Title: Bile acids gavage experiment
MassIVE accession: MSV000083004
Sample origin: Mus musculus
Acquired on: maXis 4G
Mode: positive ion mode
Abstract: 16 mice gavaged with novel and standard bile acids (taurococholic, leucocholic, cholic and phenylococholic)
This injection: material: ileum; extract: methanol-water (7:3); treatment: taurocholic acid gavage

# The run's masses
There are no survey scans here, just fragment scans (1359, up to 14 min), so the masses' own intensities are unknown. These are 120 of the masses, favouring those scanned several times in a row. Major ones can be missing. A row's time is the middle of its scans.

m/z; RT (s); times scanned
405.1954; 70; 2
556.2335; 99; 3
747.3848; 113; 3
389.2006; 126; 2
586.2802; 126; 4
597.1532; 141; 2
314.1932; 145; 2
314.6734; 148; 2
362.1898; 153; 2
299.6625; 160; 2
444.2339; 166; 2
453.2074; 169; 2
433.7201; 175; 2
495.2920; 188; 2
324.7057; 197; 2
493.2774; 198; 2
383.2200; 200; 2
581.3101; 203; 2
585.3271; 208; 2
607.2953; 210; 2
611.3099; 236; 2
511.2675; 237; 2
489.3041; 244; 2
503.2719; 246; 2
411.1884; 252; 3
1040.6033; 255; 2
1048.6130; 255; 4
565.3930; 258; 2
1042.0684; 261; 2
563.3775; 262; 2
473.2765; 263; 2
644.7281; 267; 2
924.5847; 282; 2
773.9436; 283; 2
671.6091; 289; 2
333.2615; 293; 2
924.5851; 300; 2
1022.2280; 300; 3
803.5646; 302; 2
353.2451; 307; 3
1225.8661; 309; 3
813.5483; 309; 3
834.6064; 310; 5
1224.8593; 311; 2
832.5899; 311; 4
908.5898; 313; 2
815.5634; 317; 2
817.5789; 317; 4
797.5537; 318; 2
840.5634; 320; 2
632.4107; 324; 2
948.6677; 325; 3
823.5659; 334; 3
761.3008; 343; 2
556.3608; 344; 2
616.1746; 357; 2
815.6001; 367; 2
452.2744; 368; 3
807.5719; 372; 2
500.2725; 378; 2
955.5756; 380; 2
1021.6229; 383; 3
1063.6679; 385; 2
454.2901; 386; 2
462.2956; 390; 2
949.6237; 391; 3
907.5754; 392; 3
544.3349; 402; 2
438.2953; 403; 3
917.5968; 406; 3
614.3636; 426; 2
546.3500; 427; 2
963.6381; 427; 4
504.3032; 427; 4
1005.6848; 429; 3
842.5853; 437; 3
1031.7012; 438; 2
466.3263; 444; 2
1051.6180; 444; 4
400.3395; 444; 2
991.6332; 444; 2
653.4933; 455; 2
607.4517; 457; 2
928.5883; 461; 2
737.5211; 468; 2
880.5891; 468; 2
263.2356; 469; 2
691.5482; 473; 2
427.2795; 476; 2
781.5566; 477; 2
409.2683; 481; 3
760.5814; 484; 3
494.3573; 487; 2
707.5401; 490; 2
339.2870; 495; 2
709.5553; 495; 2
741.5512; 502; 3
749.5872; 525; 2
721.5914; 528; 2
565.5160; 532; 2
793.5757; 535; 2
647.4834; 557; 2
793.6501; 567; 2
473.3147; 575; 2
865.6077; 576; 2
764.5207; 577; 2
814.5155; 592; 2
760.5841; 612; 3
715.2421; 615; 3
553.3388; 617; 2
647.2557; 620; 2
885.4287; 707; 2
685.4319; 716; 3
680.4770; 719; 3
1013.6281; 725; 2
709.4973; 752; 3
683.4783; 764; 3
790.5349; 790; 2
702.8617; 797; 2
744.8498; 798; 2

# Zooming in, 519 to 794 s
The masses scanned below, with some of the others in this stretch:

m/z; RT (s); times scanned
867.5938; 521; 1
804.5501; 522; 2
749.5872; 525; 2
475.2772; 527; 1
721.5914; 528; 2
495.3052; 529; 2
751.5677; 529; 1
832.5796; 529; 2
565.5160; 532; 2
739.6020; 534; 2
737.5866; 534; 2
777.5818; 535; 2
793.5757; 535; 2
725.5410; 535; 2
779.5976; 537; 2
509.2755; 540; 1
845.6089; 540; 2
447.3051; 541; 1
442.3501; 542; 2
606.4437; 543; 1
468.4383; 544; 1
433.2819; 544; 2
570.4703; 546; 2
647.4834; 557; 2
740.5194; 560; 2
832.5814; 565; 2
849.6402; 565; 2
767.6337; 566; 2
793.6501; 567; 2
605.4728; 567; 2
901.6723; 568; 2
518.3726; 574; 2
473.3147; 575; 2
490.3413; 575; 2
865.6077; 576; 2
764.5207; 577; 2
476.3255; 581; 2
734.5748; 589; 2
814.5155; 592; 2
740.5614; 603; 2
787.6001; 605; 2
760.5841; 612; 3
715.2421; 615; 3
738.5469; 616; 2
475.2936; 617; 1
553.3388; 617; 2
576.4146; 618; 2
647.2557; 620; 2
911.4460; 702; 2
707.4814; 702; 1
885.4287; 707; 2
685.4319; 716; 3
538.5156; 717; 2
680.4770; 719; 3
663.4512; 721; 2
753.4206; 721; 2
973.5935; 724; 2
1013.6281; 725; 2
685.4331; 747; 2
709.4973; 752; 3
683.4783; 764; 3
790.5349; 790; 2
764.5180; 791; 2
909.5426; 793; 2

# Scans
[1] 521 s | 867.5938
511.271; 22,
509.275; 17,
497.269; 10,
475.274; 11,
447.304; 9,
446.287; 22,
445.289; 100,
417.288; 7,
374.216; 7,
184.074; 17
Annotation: Ion formula probably C50H84NaO10+.

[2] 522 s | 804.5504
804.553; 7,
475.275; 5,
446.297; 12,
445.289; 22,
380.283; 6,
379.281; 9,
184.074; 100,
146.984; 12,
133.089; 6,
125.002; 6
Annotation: Likely formula C46H78NO8P ([M+H]+, ion C46H79NO8P+). Class: Glycerophospholipids.
Assigned peaks: m/z 804.553 C46H79NO8P+ precursor; m/z 446.297 C27H43O3P+•; m/z 445.289 C27H42O3P+; m/z 184.074 C5H15NO4P+; m/z 146.984 C4H4O4P+

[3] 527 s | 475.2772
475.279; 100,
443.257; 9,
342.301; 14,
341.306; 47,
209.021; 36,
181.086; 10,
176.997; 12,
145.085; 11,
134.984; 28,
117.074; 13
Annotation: Likely formula C22H45O7P ([M+Na]+, ion C22H45NaO7P+). Class: Glycerophospholipids.
Possible structures for C22H45O7P [M+Na]+ (probability): 48% CCCCCCCCCCCCCCCCCC(=O)OCC(O)COP(=O)(O)OC; 5% (2-methoxy-3-phosphonooxypropyl) octadecanoate, CCCCCCCCCCCCCCCCCC(=O)OCC(COP(=O)(O)O)OC; 47% something else
Assigned peaks: m/z 475.279 C22H45NaO7P+ precursor; m/z 341.306 C21H41O3+; m/z 181.086 C10H13O3+; m/z 145.085 C7H13O3+; m/z 134.984 C3H4O4P+

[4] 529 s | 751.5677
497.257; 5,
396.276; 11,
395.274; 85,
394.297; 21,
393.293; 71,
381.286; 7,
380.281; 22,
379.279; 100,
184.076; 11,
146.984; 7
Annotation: Candidate ion formulas, none certain: C41H81N2NaO6P+ 0.14.

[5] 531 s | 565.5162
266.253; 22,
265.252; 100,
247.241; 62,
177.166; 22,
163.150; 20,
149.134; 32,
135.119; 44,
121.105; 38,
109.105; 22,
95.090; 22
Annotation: The ion is C36H69O4+. A better scan would help confirm this. Some main peaks are unassigned, so the spectrum may be mixed.

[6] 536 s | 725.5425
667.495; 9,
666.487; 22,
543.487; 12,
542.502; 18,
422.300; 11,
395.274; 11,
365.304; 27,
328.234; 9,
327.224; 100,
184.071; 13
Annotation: Ion formula probably C42H78O7P+. This ion alone may not settle the call.
Assigned peaks: m/z 395.274 C30H35+; m/z 365.304 C23H41O3+

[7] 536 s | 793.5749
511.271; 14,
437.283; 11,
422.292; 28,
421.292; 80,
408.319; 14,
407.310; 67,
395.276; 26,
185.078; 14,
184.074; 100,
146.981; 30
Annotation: Ion formula probably C42H83NO10P+. The selected precursor is its M+1 isotope peak.

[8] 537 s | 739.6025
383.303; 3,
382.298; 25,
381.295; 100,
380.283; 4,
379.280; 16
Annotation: The ion is C42H84NaO8+. A better scan would help confirm this.

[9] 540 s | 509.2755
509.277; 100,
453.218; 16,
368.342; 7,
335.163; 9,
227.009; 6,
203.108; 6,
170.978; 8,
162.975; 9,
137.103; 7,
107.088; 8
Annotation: Ion formula probably C31H38N2NaO3+. This ion alone may not settle the call.

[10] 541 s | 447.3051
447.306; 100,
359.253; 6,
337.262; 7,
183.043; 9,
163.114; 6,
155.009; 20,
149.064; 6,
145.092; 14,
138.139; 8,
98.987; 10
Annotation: Ion formula probably C25H44NaO5+. This ion alone may not settle the call.

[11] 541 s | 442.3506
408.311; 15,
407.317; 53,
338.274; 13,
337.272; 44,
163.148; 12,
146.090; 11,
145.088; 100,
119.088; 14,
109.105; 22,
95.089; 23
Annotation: Ion formula probably C25H48NO5+.
Assigned peaks: m/z 408.311 C24H42NO4+; m/z 407.317 C25H43O4+ loss of H2O + NH3; m/z 163.148 C12H19+

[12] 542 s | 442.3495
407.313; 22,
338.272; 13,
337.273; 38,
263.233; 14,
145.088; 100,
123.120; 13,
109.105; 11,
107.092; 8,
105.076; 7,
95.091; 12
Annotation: Ion formula probably C25H48NO5+. A better scan would help confirm this.
Assigned peaks: m/z 337.273 C21H37O3+

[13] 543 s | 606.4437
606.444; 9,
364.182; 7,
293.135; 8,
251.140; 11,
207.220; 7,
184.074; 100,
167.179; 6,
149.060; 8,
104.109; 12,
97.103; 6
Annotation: Likely formula C32H64NO7P ([M+H]+, ion C32H65NO7P+).
Assigned peaks: m/z 606.444 C32H65NO7P+ precursor; m/z 251.140 C11H24O4P+; m/z 184.074 C5H15NO4P+; m/z 167.179 C12H23+; m/z 149.060 C9H9O2+

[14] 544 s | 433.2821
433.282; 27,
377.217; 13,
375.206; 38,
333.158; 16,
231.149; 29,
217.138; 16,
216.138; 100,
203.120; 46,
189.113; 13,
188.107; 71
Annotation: [M+H]+ of C28H36N2O2, probably CCOc1ccc2c(c1)C(C)=CC(C)(C)N2c1cc(OCC)cc2c1NC(C)(C)C=C2C. A better scan would help confirm this.
Possible structures for C28H36N2O2 [M+H]+ (probability): 75% CCOc1ccc2c(c1)C(C)=CC(C)(C)N2c1cc(OCC)cc2c1NC(C)(C)C=C2C; 25% something else
Assigned peaks: m/z 433.282 C28H37N2O2+ precursor; m/z 375.206 C24H27N2O2+ loss of C4H10; m/z 231.149 C14H19N2O+; m/z 216.138 C14H18NO+; m/z 188.107 C12H14NO+

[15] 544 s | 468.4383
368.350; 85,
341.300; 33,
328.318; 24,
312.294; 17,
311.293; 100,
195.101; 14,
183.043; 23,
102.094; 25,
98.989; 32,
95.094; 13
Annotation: The ion is C29H58NO3+.

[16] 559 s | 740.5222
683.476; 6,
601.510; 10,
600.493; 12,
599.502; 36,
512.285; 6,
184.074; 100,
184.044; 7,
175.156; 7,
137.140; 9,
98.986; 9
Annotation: The ion is C41H75NO8P+. Class: Glycerophospholipids. A better scan would help confirm this.
Assigned peaks: m/z 599.502 C39H67O4+; m/z 184.074 C5H15NO4P+

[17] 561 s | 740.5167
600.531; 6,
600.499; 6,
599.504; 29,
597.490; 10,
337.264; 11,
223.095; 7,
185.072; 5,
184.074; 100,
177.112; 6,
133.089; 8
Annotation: The ion is C41H75NO8P+. Class: Glycerophospholipids.
Assigned peaks: m/z 600.499 C38H66NO4+; m/z 599.504 C39H67O4+; m/z 597.490 C39H65O4+; m/z 184.074 C5H15NO4P+

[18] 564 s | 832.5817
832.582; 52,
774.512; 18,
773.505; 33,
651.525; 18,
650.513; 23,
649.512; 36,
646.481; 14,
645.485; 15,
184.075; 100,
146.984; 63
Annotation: Ion formula probably C46H84NNaO8P+.
Assigned peaks: m/z 832.582 C46H84NNaO8P+ precursor; m/z 184.075 C12H10NO+; m/z 146.984 C4H4O4P+

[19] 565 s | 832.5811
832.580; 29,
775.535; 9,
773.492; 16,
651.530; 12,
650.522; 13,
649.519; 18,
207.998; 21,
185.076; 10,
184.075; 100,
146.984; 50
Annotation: Likely formula C48H82NO8P ([M+H]+, ion C48H83NO8P+). Class: Glycerophospholipids.
Assigned peaks: m/z 832.580 C48H83NO8P+ precursor; m/z 184.075 C12H10NO+; m/z 146.984 C4H4O4P+

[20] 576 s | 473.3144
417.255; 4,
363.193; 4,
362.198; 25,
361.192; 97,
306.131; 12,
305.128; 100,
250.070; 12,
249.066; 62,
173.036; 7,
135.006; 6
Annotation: Ion formula probably C29H46O3P+. This ion alone may not settle the call.

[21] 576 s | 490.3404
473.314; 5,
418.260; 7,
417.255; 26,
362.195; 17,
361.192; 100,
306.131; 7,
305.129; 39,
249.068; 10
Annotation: Ion formula probably C29H49NO3P+. Class: Benzene and substituted derivatives. A better scan would help confirm this.
Possible structures for C29H45O3P [M+NH4]+ (probability): 25% bis(2,4-ditert-butylphenyl) methyl phosphite, COP(Oc1ccc(C(C)(C)C)cc1C(C)(C)C)Oc1ccc(C(C)(C)C)cc1C(C)(C)C; 7% CC(C)(C)c1ccc(OP(C)(=O)Oc2ccc(C(C)(C)C)cc2C(C)(C)C)c(C(C)(C)C)c1; 68% something else
Assigned peaks: m/z 417.255 C25H38O3P+ loss of C4H11N; m/z 361.192 C21H30O3P+; m/z 249.068 C13H14O3P+

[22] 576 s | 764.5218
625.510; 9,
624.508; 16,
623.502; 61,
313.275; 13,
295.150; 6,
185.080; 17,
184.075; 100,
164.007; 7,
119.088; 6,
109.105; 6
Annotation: The ion is C43H75NO8P+. A better scan would help confirm this.

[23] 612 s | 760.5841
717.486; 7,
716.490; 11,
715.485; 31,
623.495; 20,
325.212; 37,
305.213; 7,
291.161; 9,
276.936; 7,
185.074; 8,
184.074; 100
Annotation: PC 34:1, C42H82NO8P, [M+H]+; phosphatidylcholine by its class-specific fragments.
Assigned peaks: m/z 325.212 C15H34O5P+; m/z 305.213 C19H29O3+; m/z 291.161 C17H23O4+; m/z 184.074 C5H15NO4P+

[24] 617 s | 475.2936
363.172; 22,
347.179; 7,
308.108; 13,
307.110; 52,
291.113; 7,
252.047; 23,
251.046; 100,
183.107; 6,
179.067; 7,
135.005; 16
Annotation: [M+H]+ of C28H43O4P; best candidate, uncertain: bis(2,4-ditert-butylphenyl) hydrogen phosphate, CC(C)(C)c1ccc(OP(=O)(O)Oc2ccc(C(C)(C)C)cc2C(C)(C)C)c(C(C)(C)C)c1.
Possible structures for C28H43O4P [M+H]+ (probability): 66% bis(2,4-ditert-butylphenyl) hydrogen phosphate, CC(C)(C)c1ccc(OP(=O)(O)Oc2ccc(C(C)(C)C)cc2C(C)(C)C)c(C(C)(C)C)c1; 34% something else
Assigned peaks: m/z 363.172 C20H28O4P+; m/z 347.179 C20H28O3P+; m/z 307.110 C16H20O4P+; m/z 291.113 C16H20O3P+; m/z 251.046 C12H12O4P+

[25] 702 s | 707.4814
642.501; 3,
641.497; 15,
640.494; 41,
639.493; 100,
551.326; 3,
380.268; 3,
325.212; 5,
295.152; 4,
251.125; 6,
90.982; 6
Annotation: Ion formula probably C42H68NaO7+. This ion alone may not settle the call.

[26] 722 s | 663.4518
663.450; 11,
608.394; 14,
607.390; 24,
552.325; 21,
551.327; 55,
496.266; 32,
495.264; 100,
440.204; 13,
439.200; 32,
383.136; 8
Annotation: C42H63O4P, seen as [M+H]+. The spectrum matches Tris(2,4-di-tert-butylphenyl)phosphate, CC(C)(C)c1ccc(OP(=O)(Oc2ccc(C(C)(C)C)cc2C(C)(C)C)Oc2ccc(C(C)(C)C)cc2C(C)(C)C)c(C(C)(C)C)c1 (MSI level 2).
Assigned peaks: m/z 663.450 C42H64O4P+ precursor; m/z 607.390 C38H56O4P+ loss of C4H8; m/z 551.327 C34H48O4P+; m/z 495.264 C30H40O4P+

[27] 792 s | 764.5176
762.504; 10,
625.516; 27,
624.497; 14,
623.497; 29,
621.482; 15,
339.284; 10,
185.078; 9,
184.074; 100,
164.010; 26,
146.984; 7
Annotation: The ion is C43H75NO8P+.
Assigned peaks: m/z 184.074 C5H15NO4P+; m/z 146.984 C4H4O4P+

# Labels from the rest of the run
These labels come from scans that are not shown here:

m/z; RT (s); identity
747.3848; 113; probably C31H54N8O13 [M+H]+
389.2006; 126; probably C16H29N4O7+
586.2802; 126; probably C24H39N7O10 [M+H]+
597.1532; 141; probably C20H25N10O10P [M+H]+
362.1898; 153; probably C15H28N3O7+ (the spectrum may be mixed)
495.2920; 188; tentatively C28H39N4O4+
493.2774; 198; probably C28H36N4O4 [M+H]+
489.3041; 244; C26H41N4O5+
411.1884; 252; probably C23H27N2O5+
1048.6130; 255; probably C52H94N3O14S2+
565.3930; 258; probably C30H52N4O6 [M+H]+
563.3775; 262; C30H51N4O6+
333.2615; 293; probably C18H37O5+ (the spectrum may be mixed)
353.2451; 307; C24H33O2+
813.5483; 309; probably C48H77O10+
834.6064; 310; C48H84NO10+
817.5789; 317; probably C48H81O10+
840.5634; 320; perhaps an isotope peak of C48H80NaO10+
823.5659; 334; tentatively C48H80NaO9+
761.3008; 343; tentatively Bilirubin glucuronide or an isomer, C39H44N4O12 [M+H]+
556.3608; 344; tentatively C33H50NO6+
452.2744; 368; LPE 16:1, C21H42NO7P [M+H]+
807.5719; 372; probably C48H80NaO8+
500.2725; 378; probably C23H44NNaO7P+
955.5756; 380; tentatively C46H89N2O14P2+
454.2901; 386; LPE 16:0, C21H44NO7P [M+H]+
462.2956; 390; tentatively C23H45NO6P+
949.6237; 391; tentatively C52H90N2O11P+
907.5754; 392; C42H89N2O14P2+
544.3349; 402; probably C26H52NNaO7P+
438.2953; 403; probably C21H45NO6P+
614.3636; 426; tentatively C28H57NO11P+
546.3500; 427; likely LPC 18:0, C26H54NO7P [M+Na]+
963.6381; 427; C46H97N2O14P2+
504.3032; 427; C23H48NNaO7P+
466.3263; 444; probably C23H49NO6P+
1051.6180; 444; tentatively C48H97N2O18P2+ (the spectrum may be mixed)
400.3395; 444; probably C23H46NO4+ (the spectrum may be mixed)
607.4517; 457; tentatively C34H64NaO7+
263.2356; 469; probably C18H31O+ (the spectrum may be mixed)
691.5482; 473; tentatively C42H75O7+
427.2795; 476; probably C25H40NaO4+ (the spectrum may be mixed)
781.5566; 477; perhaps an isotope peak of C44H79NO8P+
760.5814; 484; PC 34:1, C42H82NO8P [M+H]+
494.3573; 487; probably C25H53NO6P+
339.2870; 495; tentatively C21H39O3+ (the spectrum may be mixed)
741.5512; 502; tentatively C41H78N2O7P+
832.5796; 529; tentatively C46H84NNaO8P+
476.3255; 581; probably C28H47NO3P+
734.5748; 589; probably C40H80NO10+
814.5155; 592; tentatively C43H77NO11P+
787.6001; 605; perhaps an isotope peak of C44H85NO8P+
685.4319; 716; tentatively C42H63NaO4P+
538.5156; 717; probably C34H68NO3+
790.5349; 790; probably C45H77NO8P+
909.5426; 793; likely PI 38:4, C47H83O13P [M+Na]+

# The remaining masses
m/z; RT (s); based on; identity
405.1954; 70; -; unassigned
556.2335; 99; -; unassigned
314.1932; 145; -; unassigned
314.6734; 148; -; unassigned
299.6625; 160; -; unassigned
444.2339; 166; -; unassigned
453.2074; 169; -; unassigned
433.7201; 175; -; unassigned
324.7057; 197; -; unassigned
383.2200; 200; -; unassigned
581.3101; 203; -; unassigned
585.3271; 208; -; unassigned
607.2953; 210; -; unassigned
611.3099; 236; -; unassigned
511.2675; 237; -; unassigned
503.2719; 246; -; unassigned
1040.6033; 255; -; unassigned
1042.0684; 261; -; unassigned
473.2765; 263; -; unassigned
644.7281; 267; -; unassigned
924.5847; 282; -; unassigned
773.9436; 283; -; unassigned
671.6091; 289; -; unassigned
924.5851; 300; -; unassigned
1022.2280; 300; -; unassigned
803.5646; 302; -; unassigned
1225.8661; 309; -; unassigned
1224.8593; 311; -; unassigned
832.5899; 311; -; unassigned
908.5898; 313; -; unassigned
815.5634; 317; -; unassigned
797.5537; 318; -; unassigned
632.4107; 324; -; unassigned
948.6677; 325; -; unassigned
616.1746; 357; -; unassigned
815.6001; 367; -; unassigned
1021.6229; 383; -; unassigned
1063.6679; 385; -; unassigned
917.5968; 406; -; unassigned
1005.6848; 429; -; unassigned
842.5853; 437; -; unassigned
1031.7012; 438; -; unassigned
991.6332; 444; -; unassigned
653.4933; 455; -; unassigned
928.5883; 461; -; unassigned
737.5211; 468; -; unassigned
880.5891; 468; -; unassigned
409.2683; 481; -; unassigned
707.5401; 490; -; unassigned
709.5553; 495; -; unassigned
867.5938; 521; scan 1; tentatively C50H84NaO10+
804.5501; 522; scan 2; probably C46H78NO8P [M+H]+
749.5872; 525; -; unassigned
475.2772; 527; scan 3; probably C22H45O7P [M+Na]+
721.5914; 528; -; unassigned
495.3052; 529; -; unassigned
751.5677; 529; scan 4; unassigned
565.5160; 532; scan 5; probably C36H69O4+ (the spectrum may be mixed)
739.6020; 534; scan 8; probably C42H84NaO8+
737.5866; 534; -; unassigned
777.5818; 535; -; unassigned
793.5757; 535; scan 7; perhaps an isotope peak of C42H83NO10P+
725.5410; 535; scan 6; tentatively C42H78O7P+
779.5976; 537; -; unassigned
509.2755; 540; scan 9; tentatively C31H38N2NaO3+
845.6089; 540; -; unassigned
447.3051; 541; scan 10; tentatively C25H44NaO5+
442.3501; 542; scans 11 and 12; tentatively C25H48NO5+
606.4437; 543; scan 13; probably C32H64NO7P [M+H]+
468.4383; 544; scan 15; probably C29H58NO3+
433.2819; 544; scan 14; likely CCOc1ccc2c(c1)C(C)=CC(C)(C)N2c1cc(OCC)cc2c1NC(C)(C)C=C2C, C28H36N2O2 [M+H]+, usually a lab contaminant
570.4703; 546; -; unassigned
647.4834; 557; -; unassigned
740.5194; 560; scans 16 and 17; probably C41H75NO8P+
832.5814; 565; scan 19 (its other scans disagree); probably C48H82NO8P [M+H]+
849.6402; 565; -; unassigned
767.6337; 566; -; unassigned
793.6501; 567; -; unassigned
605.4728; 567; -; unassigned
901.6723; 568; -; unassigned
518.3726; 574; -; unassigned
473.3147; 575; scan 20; tentatively C29H46O3P+
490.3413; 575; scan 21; tentatively C29H49NO3P+
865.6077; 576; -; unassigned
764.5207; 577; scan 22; probably C43H75NO8P+
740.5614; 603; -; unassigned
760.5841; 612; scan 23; PC 34:1, C42H82NO8P [M+H]+
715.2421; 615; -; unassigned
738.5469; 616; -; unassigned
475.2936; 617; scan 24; tentatively bis(2,4-ditert-butylphenyl) hydrogen phosphate, C28H43O4P [M+H]+, usually a lab contaminant
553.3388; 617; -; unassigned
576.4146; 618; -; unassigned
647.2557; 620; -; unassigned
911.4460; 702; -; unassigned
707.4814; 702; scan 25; tentatively C42H68NaO7+
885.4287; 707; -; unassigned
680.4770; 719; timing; probably [M+NH4]+ of the molecule that gives 663.4512 (putatively Tris(2,4-di-tert-butylphenyl)phosphate), usually a lab contaminant
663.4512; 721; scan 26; putatively Tris(2,4-di-tert-butylphenyl)phosphate, C42H63O4P [M+H]+, usually a lab contaminant
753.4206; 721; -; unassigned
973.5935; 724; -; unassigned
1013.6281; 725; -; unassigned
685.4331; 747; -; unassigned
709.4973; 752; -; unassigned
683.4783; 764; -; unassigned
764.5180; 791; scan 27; C43H75NO8P+
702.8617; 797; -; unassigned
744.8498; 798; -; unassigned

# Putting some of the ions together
- At 721 s, 2 masses probably come from one molecule, putatively Tris(2,4-di-tert-butylphenyl)phosphate (C42H63O4P), usually a lab contaminant: 663.4512 [M+H]+ and 680.4770 [M+NH4]+.